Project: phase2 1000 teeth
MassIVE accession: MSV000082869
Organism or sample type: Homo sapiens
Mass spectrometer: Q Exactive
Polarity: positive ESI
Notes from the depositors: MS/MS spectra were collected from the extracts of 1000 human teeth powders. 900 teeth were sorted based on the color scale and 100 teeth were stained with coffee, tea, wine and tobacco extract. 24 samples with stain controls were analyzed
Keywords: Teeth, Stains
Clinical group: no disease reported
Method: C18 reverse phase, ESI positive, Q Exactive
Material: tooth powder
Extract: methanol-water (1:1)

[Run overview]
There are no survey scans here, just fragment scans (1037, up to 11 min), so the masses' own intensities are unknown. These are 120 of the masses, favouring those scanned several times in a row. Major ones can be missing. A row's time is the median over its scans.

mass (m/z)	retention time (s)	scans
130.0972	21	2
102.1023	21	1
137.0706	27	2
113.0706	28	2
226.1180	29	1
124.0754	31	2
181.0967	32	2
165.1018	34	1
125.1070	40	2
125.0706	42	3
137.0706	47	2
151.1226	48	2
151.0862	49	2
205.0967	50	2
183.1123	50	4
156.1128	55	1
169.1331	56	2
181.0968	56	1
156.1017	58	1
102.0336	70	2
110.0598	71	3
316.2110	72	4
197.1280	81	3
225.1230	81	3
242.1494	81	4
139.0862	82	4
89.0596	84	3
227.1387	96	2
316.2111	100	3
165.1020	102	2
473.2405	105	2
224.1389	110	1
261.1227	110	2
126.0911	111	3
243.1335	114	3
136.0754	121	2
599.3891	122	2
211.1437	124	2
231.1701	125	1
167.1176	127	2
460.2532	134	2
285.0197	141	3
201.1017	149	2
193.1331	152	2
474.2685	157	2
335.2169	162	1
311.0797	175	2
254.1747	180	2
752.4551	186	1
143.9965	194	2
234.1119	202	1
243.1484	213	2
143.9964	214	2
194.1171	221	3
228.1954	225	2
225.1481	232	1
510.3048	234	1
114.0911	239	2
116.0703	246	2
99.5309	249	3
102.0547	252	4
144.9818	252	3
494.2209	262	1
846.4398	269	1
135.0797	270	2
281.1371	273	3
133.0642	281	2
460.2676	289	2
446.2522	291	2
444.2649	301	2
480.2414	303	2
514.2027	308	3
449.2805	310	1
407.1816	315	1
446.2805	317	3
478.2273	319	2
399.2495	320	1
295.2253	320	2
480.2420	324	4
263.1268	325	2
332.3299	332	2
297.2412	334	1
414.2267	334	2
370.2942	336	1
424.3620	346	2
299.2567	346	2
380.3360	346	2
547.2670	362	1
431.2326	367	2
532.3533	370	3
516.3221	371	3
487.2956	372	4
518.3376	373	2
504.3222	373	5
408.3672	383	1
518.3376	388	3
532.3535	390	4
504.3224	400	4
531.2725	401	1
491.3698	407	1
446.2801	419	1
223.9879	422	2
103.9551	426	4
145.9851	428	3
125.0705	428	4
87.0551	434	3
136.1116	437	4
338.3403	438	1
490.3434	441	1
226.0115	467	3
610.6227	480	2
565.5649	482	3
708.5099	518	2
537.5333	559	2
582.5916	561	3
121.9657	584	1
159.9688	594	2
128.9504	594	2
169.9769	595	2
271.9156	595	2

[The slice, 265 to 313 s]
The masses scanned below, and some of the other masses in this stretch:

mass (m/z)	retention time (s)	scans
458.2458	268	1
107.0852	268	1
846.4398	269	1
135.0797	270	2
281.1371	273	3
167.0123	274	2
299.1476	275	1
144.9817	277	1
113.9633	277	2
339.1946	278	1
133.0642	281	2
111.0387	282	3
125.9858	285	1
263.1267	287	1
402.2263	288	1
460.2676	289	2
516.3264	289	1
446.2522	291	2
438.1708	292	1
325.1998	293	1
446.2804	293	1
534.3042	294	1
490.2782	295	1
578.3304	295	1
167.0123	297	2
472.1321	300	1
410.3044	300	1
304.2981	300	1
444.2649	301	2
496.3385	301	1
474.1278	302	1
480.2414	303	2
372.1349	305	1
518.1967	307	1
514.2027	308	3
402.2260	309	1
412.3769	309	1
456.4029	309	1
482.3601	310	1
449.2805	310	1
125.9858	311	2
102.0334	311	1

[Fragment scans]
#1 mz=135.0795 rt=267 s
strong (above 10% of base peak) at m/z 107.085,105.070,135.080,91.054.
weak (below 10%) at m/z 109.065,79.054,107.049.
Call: Likely formula C9H10O ([M+H]+, ion C9H11O+). Likely class: Benzene and substituted derivatives.
Peaks: m/z 91.054 C7H7+ (loss of C2H4O); m/z 105.070 C8H9+ (loss of CH2O); m/z 107.085 C8H11+ (loss of CO); m/z 109.065 C7H9O+ (loss of C2H2); m/z 135.080 C9H11O+ precursor
Chance of each structure for C9H10O [M+H]+: 15% 3,4-Dimethylbenzaldehyde, Cc1ccc(C=O)cc1C; 7% 2,4-Dimethylbenzaldehyde, Cc1ccc(C=O)c(C)c1; 4% 3,5-Dimethylbenzaldehyde, Cc1cc(C)cc(C=O)c1; 74% something else

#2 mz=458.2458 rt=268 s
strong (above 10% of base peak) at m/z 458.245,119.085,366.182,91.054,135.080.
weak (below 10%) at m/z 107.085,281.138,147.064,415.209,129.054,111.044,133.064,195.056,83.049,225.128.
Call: Low-mass fragments fit 119.085 C9H11+, 107.085 C8H11+, 91.054 C7H7+. Often a marker: 91.054 (benzyl or tropylium); isomers are possible.

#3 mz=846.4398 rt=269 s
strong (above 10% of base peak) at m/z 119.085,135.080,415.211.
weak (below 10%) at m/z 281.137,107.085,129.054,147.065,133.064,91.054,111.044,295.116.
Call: [2M+NH4]+ of C24H30O6; a weak lead is Dimethyldibenzylidene sorbitol, Cc1ccc(C2OC3COC(c4ccc(C)c(C)c4)OC3C(C(O)CO)O2)cc1C or something close to it. Another ion of the same compound would help confirm this.
Peaks: m/z 107.085 C8H11+; m/z 119.085 C9H11+; m/z 135.080 C9H11O+; m/z 281.137 C15H21O5+; m/z 415.211 C24H31O6+

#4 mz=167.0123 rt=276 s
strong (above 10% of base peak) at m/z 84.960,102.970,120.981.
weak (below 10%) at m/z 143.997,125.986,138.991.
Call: Reads as inorganic or metal-containing ion.

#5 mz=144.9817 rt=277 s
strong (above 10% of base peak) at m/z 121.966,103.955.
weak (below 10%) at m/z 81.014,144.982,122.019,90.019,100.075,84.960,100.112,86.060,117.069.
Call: Reads as inorganic or metal-containing ion.

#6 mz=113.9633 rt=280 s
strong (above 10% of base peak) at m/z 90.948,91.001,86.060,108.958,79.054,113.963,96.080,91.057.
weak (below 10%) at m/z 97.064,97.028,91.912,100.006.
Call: Unknown.

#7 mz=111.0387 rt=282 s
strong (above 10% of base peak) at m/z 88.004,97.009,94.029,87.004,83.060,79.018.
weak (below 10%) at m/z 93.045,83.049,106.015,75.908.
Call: No annotation.

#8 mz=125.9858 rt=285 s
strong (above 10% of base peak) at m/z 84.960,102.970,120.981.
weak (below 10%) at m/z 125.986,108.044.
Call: Likely calcium adduct ion: CaC3H4NO2+.

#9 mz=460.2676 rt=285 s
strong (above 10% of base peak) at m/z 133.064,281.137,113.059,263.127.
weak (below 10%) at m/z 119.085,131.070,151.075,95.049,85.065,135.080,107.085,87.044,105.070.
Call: Ion formula probably C26H38NO6+.
Peaks: m/z 113.059 C6H9O2+; m/z 119.085 C9H11+; m/z 131.070 C6H11O3+; m/z 133.064 C9H9O+; m/z 263.127 C15H19O4+ (loss of C11H19NO2); m/z 281.137 C15H21O5+ (loss of C11H17NO)

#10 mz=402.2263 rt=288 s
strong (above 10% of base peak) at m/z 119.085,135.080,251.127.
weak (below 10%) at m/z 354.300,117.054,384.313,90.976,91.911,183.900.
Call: Likely formula C23H28O5 ([M+NH4]+, ion C23H32NO5+).
Peaks: m/z 117.054 C5H9O3+; m/z 119.085 C9H11+; m/z 135.080 C9H11O+; m/z 251.127 C14H19O4+ (loss of C9H13NO)

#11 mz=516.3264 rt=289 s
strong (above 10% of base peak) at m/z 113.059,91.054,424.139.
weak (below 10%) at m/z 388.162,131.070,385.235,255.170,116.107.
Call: Low-mass fragments fit 91.054 C7H7+. Often a marker: 91.054 (benzyl or tropylium); isomers are possible. Formula candidates: C25H46N3O8+, score 0.12.

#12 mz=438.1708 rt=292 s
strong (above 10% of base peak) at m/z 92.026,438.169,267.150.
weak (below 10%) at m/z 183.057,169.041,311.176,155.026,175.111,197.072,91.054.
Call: No annotation.

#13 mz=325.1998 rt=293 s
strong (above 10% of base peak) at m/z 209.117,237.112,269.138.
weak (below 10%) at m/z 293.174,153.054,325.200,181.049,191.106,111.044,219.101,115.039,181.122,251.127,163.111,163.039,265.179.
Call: Likely formula C18H28O5 ([M+H]+, ion C18H29O5+).
Peaks: m/z 111.044 C6H7O2+; m/z 153.054 C8H9O3+ (loss of C10H20O2); m/z 181.049 C9H9O4+ (loss of C9H20O); m/z 191.106 C12H15O2+ (loss of C6H14O3); m/z 209.117 C12H17O3+ (loss of C6H12O2); m/z 237.112 C13H17O4+ (loss of C5H12O); m/z 269.138 C14H21O5+ (loss of C4H8); m/z 293.174 C17H25O4+ (loss of CH4O); m/z 325.200 C18H29O5+ precursor

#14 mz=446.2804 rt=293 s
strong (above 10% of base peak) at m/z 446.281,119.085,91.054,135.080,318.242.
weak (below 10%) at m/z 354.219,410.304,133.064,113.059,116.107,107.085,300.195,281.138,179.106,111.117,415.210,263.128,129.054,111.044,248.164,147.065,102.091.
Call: [M]+ of C27H41ClNO2; best candidate, uncertain: Strepthonium A, CC(C)(C)CC(C)(C)c1ccc(OCCOCC[N+](C)(C)Cc2ccccc2)c(Cl)c1. This scan alone may not settle the call.
Peaks: m/z 91.054 C7H7+; m/z 107.085 C8H11+; m/z 113.059 C6H9O2+; m/z 116.107 C6H14NO+; m/z 119.085 C9H11+; m/z 133.064 C9H9O+; m/z 135.080 C9H11O+; m/z 179.106 C11H15O2+; m/z 300.195 C19H26NO2+ (loss of C8H15Cl); m/z 318.242 C20H32NO2+ (loss of C7H9Cl); m/z 354.219 C20H33ClNO2+ (loss of C7H8); m/z 410.304 C27H40NO2+ (loss of HCl); m/z 446.281 C27H41ClNO2+ precursor
Chance of each structure for C27H41ClNO2 [M]+: 59% Strepthonium A, CC(C)(C)CC(C)(C)c1ccc(OCCOCC[N+](C)(C)Cc2ccccc2)c(Cl)c1; 41% something else

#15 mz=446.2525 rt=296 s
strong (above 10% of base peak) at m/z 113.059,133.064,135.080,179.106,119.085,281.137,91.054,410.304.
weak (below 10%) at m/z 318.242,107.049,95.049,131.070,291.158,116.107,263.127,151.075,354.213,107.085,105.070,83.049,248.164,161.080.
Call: [M+NH4]+ of C25H32O6; best candidate, uncertain: C=C(C)C(=O)OCCOCCOc1ccc(C(C)(C)c2ccc(OCCO)cc2)cc1. Likely class: Benzene and substituted derivatives.
Peaks: m/z 91.054 C7H7+; m/z 95.049 C6H7O+; m/z 107.049 C7H7O+; m/z 113.059 C6H9O2+; m/z 119.085 C9H11+; m/z 133.064 C9H9O+; m/z 135.080 C9H11O+; m/z 179.106 C11H15O2+; m/z 281.137 C15H21O5+ (loss of C10H15NO); m/z 318.242 C20H32NO2+ (loss of C5H4O4)
Chance of each structure for C25H32O6 [M+NH4]+: 65% C=C(C)C(=O)OCCOCCOc1ccc(C(C)(C)c2ccc(OCCO)cc2)cc1; 35% something else

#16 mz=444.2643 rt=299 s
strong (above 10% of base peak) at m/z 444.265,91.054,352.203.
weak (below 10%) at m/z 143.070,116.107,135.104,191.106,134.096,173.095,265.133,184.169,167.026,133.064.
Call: Low-mass fragments fit 91.054 C7H7+. Often a marker: 91.054 (benzyl or tropylium); isomers are possible. Formula candidates: C26H39NO3P+, score 0.20.

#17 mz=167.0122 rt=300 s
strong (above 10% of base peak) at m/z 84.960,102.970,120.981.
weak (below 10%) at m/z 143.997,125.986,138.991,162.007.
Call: Reads as inorganic or metal-containing ion.

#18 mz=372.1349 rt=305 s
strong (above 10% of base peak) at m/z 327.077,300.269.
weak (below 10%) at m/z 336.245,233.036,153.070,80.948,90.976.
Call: Ion formula probably C20H23NO4P+.
Peaks: m/z 327.077 C18H16O4P+ (loss of C2H7N)

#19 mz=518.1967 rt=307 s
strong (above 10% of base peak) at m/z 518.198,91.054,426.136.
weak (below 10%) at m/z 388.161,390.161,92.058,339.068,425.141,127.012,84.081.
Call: Low-mass fragments fit 91.054 C7H7+. Often a marker: 91.054 (benzyl or tropylium); isomers are possible. Formula candidates: C21H32N3O12+, score 0.12.

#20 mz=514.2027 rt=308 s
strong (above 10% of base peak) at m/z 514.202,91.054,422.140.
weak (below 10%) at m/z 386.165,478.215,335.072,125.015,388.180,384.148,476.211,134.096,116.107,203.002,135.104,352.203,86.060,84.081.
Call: Formula candidates: C20H37NO12P+, score 0.52. Assuming C20H37NO12P+: fragment formulas: 422.140 C13H29NO12P+, 335.072 C9H20O11P+, 91.054 C7H7+.

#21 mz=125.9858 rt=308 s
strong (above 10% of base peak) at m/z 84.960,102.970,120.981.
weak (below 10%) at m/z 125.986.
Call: Likely calcium adduct ion: CaC3H4NO2+.

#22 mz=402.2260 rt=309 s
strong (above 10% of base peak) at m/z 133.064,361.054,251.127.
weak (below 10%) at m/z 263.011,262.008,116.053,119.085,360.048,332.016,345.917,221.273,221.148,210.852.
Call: Likely formula C23H28O5 ([M+NH4]+, ion C23H32NO5+). Likely class: Benzene and substituted derivatives. This scan alone may not settle the call.
Peaks: m/z 119.085 C9H11+; m/z 133.064 C9H9O+; m/z 251.127 C14H19O4+ (loss of C9H13NO)
Chance of each structure for C23H28O5 [M+NH4]+: 18% C=C(C)C(=O)OCCOc1ccc(C(C)(C)c2ccc(OCCO)cc2)cc1 (in silico); 82% something else

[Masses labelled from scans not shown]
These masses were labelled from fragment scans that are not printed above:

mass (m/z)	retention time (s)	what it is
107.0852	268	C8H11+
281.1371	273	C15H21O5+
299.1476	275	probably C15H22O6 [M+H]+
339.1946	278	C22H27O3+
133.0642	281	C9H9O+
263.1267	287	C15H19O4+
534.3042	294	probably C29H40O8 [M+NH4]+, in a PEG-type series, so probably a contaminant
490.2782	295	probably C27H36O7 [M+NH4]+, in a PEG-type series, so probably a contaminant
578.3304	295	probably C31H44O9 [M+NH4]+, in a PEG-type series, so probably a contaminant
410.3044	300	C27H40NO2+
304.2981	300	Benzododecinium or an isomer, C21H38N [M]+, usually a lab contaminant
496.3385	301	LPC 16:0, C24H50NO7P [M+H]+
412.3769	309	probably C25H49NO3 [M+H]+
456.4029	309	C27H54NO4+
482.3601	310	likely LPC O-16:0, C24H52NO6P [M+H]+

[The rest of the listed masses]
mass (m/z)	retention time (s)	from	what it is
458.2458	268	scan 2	unknown
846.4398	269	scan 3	tentatively Dimethyldibenzylidene sorbitol or an isomer, C24H30O6 [2M+NH4]+
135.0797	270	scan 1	probably C9H10O [M+H]+
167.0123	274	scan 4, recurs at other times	probably an inorganic or metal-containing ion (perhaps background, or a peak's tail)
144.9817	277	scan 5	probably an inorganic or metal-containing ion
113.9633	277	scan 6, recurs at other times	unknown (perhaps background, or a peak's tail)
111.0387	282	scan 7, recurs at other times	unknown (perhaps background, or a peak's tail)
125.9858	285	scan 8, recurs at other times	probably a calcium adduct ion (perhaps background, or a peak's tail)
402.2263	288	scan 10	probably C23H28O5 [M+NH4]+, in a PEG-type series, so probably a contaminant
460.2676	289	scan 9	tentatively C26H38NO6+
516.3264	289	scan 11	unknown
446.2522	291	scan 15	tentatively C=C(C)C(=O)OCCOCCOc1ccc(C(C)(C)c2ccc(OCCO)cc2)cc1, C25H32O6 [M+NH4]+, though it lies in a PEG-type series
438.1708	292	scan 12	unknown
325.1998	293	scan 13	probably C18H28O5 [M+H]+
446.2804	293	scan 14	tentatively Strepthonium A, C27H41ClNO2 [M]+
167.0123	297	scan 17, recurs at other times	probably an inorganic or metal-containing ion (perhaps background, or a peak's tail)
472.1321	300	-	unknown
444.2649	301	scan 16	unknown
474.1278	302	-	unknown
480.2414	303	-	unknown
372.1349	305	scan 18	tentatively C20H23NO4P+
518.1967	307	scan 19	unknown
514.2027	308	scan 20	unknown
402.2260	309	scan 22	probably C23H28O5 [M+NH4]+, in a PEG-type series, so probably a contaminant
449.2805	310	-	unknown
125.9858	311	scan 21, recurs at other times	probably a calcium adduct ion (perhaps background, or a peak's tail)
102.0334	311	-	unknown